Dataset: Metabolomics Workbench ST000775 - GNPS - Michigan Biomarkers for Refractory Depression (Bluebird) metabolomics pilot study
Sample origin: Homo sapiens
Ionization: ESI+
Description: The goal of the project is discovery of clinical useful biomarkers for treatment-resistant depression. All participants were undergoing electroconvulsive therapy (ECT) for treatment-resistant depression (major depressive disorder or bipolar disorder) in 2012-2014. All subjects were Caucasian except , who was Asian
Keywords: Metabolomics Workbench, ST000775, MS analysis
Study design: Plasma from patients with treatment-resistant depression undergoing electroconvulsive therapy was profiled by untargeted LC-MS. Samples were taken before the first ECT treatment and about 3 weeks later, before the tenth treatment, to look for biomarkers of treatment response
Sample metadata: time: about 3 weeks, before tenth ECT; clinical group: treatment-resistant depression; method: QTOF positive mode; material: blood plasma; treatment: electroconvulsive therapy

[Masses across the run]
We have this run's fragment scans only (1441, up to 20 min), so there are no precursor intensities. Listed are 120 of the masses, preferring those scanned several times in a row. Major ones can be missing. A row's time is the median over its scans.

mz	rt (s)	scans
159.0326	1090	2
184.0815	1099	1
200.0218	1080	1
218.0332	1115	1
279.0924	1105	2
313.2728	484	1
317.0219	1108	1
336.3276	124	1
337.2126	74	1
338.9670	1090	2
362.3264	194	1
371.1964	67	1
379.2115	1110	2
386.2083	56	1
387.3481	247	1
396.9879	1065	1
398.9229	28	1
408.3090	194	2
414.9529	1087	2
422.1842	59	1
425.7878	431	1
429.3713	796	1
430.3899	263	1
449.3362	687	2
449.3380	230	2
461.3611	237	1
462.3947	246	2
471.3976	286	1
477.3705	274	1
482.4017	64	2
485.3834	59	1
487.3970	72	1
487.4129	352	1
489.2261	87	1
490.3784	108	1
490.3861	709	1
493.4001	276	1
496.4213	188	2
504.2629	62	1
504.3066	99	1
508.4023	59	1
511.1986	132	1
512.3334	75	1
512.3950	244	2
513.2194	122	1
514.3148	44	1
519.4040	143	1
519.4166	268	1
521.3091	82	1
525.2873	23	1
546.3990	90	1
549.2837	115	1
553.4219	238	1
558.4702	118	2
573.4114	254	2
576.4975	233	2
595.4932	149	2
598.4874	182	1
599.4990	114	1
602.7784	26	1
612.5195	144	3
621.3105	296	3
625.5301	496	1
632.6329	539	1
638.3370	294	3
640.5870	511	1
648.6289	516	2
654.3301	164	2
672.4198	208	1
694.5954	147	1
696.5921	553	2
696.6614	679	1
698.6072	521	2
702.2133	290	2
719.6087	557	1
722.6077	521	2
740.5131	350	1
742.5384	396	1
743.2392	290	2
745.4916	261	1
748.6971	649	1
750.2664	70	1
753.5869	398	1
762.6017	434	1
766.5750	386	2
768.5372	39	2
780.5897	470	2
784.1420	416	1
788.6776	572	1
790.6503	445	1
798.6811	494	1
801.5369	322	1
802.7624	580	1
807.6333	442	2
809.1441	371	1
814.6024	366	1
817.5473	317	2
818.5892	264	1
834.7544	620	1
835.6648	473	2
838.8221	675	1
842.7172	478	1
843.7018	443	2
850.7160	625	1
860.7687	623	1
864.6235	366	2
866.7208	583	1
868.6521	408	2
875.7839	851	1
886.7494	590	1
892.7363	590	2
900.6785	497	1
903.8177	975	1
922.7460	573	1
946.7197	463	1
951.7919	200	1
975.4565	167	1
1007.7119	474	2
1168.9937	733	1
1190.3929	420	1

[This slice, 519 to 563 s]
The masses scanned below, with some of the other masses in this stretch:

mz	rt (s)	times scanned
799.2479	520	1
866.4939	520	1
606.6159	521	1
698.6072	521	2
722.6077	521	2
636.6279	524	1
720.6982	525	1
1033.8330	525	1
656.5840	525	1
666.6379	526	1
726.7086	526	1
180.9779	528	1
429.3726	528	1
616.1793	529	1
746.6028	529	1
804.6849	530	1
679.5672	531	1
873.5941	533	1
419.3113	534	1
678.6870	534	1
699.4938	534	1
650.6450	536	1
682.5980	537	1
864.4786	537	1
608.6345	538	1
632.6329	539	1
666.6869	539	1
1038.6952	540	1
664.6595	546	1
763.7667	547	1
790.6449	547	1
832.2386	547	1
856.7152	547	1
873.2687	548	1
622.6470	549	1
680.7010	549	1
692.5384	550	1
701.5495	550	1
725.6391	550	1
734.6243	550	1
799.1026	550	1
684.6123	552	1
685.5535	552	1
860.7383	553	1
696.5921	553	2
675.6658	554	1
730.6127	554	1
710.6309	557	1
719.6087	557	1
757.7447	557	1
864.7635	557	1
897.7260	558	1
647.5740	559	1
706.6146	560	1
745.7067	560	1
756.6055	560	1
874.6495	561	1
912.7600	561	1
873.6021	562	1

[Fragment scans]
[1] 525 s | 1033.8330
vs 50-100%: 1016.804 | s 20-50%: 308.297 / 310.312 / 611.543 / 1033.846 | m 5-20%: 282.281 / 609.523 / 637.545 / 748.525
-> Tentative composition C61H114N2O8P+.
Assigned peaks: 1033.846: C61H114N2O8P+ (precursor) | 1016.804: C61H111NO8P+ | 748.525: C43H75NO7P+ | 310.312: C20H40NO+ | 308.297: C20H38NO+ | 282.281: C18H36NO+
Ranked candidates for C61H110NO8P [M+NH4]+: 0.14 CCC=CCC=CCC=CCC=CCC=CCCCCCCCCCCCCCCCCCCCCCC(=O)OCC(O)COP(=O)(O)OCCNC(=O)CCCCCCCCCC=CCCCCCC | 0.12 CCCCC=CCCCCCCCCCCCCOCC(COP(=O)(O)OCCNC(=O)CCCCCCCCCC=CCCCCCC)OC(=O)CCCC=CCC=CCC=CCC=CCCCCC | 0.74 something else

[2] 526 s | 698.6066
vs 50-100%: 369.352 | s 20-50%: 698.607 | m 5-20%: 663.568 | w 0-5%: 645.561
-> C45H80NO4+; most likely C45H76O4 as [M+NH4]+. No structure assigned. Class: Steroids and steroid derivatives.
Assigned peaks: 698.607: C45H80NO4+ (precursor) | 645.561: C45H73O2+ | 369.352: C27H45+

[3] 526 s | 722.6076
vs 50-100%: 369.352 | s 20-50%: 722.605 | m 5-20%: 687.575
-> [M+NH4]+ of CE 20:4;O2, C47H76O4.
Assigned peaks: 722.605: C47H80NO4+ (precursor) | 687.575: C47H75O3+ | 369.352: C27H45+

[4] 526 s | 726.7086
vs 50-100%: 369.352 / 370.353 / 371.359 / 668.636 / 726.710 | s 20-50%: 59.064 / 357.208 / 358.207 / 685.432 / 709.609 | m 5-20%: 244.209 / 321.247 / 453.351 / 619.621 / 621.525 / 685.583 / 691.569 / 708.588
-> Tentative composition C49H92NO2+.

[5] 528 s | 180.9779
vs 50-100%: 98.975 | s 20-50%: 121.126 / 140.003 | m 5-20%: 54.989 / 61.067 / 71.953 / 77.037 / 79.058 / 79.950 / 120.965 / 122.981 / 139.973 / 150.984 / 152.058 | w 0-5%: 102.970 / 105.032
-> Likely inorganic or metal-containing ion. This scan alone may not settle the call.

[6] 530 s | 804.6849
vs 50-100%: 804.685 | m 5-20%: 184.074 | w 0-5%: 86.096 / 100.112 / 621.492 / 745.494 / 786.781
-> Lipid: PC O-38:0 (C46H94NO7P, [M+H]+).
Assigned peaks: 804.685: C46H95NO7P+ (precursor) | 184.074: C5H15NO4P+ | 100.112: C6H14N+ | 86.096: C5H12N+

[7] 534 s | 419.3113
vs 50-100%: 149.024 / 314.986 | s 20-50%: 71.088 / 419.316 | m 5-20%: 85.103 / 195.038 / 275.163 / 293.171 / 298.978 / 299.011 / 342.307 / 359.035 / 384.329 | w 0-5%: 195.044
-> Tentative composition C24H44NaO4+.

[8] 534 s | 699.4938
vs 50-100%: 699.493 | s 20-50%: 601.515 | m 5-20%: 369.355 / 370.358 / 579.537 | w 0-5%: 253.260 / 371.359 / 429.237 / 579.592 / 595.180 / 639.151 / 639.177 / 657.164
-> Probably PA 34:0, C37H73O8P, as [M+Na]+. This scan alone may not settle the call.
Assigned peaks: 699.493: C37H73NaO8P+ (precursor) | 601.515: C37H70NaO4+ | 579.537: C35H72NaO4+ | 429.237: C20H39NaO6P+

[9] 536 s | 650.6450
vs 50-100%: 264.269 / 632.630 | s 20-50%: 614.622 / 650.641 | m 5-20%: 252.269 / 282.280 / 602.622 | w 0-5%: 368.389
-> Lipid: Cer 18:1;O2/24:0 (C42H83NO3, [M+H]+).
Assigned peaks: 650.641: C42H84NO3+ (precursor) | 614.622: C42H80NO+ | 602.622: C41H80NO+ | 368.389: C24H50NO+ | 282.280: C18H36NO+ | 264.269: C18H34N+ | 252.269: C17H34N+

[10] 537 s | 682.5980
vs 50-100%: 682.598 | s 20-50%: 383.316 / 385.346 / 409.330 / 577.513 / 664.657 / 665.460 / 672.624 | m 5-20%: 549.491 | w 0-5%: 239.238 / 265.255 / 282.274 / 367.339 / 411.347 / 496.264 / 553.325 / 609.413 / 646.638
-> Level 3: TG 38:1 | C41H76O6 | [M+NH4]+.
Assigned peaks: 682.598: C41H80NO6+ (precursor) | 549.491: C35H65O4+ | 411.347: C25H47O4+ | 383.316: C23H43O4+ | 367.339: C27H43+ | 265.255: C18H33O+ | 239.238: C16H31O+

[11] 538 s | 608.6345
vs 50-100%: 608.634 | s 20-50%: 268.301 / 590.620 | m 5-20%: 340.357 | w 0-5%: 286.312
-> C40H82NO2+; most likely C40H81NO2 as [M+H]+. No structure assigned. Class: Fatty Acyls.
Assigned peaks: 608.634: C40H82NO2+ (precursor) | 340.357: C22H46NO+ | 286.312: C18H40NO+ | 268.301: C18H38N+

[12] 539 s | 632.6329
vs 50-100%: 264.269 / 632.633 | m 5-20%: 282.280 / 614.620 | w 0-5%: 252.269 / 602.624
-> Elutes with scan 9, and the two masses fit one molecule, C42H83NO3, as [M+H]+ there and [M+H-H2O]+ here. So this ion is probably C42H82NO2+.
Assigned peaks: 632.633: C42H82NO2+ (precursor) | 602.624: C41H80NO+ | 282.280: C18H36NO+ | 264.269: C18H34N+ | 252.269: C17H34N+

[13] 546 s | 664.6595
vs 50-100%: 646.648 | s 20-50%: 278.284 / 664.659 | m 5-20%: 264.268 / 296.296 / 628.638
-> The ion is C43H86NO3+. Class: Sphingolipids.
Assigned peaks: 664.659: C43H86NO3+ (precursor) | 646.648: C43H84NO2+ | 628.638: C43H82NO+ | 296.296: C19H38NO+ | 278.284: C19H36N+ | 264.268: C18H34N+

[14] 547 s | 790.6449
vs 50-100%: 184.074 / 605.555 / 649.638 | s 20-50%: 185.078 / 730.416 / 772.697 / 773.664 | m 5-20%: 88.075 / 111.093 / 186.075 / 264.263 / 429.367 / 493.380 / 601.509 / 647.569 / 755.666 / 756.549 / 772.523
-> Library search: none. No confident formula. Small ions: 111.093 C6H11N2+, 88.075 C4H10NO+.

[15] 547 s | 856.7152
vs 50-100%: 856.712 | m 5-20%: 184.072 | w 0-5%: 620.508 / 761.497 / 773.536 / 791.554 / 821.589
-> Lipid: PC O-42:2 (C50H98NO7P, [M+H]+).

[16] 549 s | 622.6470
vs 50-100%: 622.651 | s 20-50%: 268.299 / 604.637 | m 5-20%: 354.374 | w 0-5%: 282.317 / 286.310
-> C41H84NO2+; most likely C41H83NO2 as [M+H]+. No structure assigned.
Assigned peaks: 622.651: C41H84NO2+ (precursor) | 604.637: C41H82NO+ | 354.374: C23H48NO+ | 286.310: C18H40NO+ | 282.317: C19H40N+ | 268.299: C18H38N+
Ranked candidates for C41H83NO2 [M+H]+: 0.19 CCCCCCCCCCCCCCCCCCCCCCC(=O)NC(C)C(O)CCCCCCCCCCCCCCC (in silico) | 0.81 something else

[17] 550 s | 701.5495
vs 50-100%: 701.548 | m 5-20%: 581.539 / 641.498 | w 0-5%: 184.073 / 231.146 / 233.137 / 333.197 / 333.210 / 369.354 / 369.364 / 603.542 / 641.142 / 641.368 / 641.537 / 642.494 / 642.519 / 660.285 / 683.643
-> Tentative composition C45H74NaO4+. Another ion of the same compound would help confirm this.

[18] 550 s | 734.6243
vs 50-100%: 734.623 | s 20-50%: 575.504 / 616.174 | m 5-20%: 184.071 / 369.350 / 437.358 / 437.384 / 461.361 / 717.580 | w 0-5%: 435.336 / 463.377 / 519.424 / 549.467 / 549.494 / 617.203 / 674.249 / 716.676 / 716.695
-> Lipid: TG 42:3 (C45H80O6, [M+NH4]+).
Assigned peaks: 734.623: C45H84NO6+ (precursor) | 575.504: C37H67O4+ | 463.377: C29H51O4+ | 461.361: C29H49O4+

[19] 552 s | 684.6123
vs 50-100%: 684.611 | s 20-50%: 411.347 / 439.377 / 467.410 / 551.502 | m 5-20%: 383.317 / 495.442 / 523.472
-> triacylglycerol; TG 38:0; C41H78O6; [M+NH4]+. Only the total of carbons and double bonds is known.
Assigned peaks: 684.611: C41H82NO6+ (precursor) | 551.502: C35H67O4+ | 523.472: C33H63O4+ | 495.442: C31H59O4+ | 467.410: C29H55O4+ | 439.377: C27H51O4+ | 411.347: C25H47O4+ | 383.317: C23H43O4+

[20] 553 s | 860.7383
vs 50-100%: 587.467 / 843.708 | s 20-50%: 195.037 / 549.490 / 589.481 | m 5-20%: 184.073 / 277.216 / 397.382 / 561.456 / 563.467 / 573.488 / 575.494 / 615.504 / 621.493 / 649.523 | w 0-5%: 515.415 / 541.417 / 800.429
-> The ion is C53H98NO7+.
Assigned peaks: 843.708: C53H95O7+ | 589.481: C37H65O5+ | 587.467: C37H63O5+ | 575.494: C36H65NO4+• | 573.488: C37H65O4+ | 563.467: C35H63O5+ | 561.456: C35H61O5+ | 549.490: C35H65O4+ | 397.382: C29H49+ | 277.216: C18H29O2+

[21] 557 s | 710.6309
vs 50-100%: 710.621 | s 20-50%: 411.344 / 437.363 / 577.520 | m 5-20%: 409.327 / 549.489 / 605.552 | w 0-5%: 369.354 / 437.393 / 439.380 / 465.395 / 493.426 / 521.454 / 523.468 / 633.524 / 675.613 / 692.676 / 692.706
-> triacylglycerol; TG 40:1; C43H80O6; [M+NH4]+.
Assigned peaks: 605.552: C39H73O4+ | 577.520: C37H69O4+ | 549.489: C35H65O4+ | 493.426: C31H57O4+ | 465.395: C29H53O4+ | 439.380: C27H51O4+ | 437.363: C27H49O4+ | 369.354: C27H45+

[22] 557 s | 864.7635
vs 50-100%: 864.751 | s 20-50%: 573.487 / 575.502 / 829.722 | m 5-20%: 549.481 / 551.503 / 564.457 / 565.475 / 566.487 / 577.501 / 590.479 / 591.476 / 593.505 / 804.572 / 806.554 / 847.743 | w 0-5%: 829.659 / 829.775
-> The ion is C53H102NO7+.

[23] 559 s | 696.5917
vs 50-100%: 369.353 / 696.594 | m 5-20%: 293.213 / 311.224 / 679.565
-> C45H78NO4+; most likely C45H74O4 as [M+NH4]+. No structure assigned.
Assigned peaks: 696.594: C45H78NO4+ (precursor) | 679.565: C45H75O4+ | 369.353: C27H45+ | 311.224: C18H31O4+ | 293.213: C18H29O3+

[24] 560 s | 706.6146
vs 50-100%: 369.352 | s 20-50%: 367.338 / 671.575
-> [M+NH4]+ of CE 20:4;O, C47H76O3.
Assigned peaks: 671.575: C47H75O2+ | 369.352: C27H45+ | 367.338: C27H43+

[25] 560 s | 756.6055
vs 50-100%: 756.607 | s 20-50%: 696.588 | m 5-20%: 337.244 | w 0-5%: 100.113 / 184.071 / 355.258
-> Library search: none. No confident formula. Losses from the precursor: C2H4O2 to 696.588. Small ions: 100.113 C6H14N+.

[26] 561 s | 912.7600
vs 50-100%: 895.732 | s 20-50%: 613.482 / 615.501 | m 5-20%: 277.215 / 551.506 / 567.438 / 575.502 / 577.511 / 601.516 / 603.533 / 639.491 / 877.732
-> Tentative composition C57H102NO7+. This scan alone may not settle the call.

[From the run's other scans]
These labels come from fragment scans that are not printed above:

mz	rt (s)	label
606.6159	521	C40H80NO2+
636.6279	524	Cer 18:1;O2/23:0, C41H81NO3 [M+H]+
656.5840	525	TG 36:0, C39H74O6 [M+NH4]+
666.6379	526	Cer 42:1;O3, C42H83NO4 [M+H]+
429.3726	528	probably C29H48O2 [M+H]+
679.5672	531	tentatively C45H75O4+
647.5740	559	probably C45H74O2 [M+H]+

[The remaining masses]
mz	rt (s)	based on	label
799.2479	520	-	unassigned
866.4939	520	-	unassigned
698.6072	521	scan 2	probably C45H76O4 [M+NH4]+
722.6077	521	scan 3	CE 20:4;O2, C47H76O4 [M+NH4]+
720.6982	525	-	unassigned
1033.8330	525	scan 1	tentatively C61H114N2O8P+
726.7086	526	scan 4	tentatively C49H92NO2+
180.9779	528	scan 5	probably an inorganic or metal-containing ion
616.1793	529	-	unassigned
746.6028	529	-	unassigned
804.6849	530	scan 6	PC O-38:0, C46H94NO7P [M+H]+
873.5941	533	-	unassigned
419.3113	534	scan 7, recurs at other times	tentatively C24H44NaO4+ (perhaps background, or a peak's tail)
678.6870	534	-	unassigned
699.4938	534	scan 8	likely PA 34:0, C37H73O8P [M+Na]+
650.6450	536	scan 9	Cer 18:1;O2/24:0, C42H83NO3 [M+H]+
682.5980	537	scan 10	TG 38:1, C41H76O6 [M+NH4]+
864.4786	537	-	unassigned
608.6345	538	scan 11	probably C40H81NO2 [M+H]+
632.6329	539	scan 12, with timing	probably [M+H-H2O]+ of the molecule that gives 650.6450 (Cer 18:1;O2/24:0)
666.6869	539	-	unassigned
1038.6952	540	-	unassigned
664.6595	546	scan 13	C43H86NO3+
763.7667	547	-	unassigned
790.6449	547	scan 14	unassigned
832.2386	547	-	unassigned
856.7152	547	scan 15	PC O-42:2, C50H98NO7P [M+H]+
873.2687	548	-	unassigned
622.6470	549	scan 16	probably C41H83NO2 [M+H]+
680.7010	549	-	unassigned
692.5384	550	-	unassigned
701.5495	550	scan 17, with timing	probably [M+Na]+ of the molecule that gives 696.5921 (C45H74O4)
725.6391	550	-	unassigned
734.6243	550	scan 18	TG 42:3, C45H80O6 [M+NH4]+
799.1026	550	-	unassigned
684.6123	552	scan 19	TG 38:0, C41H78O6 [M+NH4]+
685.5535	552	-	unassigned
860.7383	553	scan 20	C53H98NO7+
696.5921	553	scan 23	probably C45H74O4 [M+NH4]+
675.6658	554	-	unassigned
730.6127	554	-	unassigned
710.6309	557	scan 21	TG 40:1, C43H80O6 [M+NH4]+
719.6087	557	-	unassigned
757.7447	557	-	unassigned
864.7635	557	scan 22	probably C53H102NO7+
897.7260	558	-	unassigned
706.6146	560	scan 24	CE 20:4;O, C47H76O3 [M+NH4]+
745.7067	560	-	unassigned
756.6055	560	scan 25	unassigned
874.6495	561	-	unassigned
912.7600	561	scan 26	tentatively C57H102NO7+
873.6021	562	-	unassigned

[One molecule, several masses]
- At 536 s, 2 masses probably come from one molecule, Cer 18:1;O2/24:0 (C42H83NO3): 650.6450 [M+H]+ and 632.6329 [M+H-H2O]+.
- At 553 s, 2 masses probably come from one molecule, C45H74O4: 696.5921 [M+NH4]+ and 701.5495 [M+Na]+.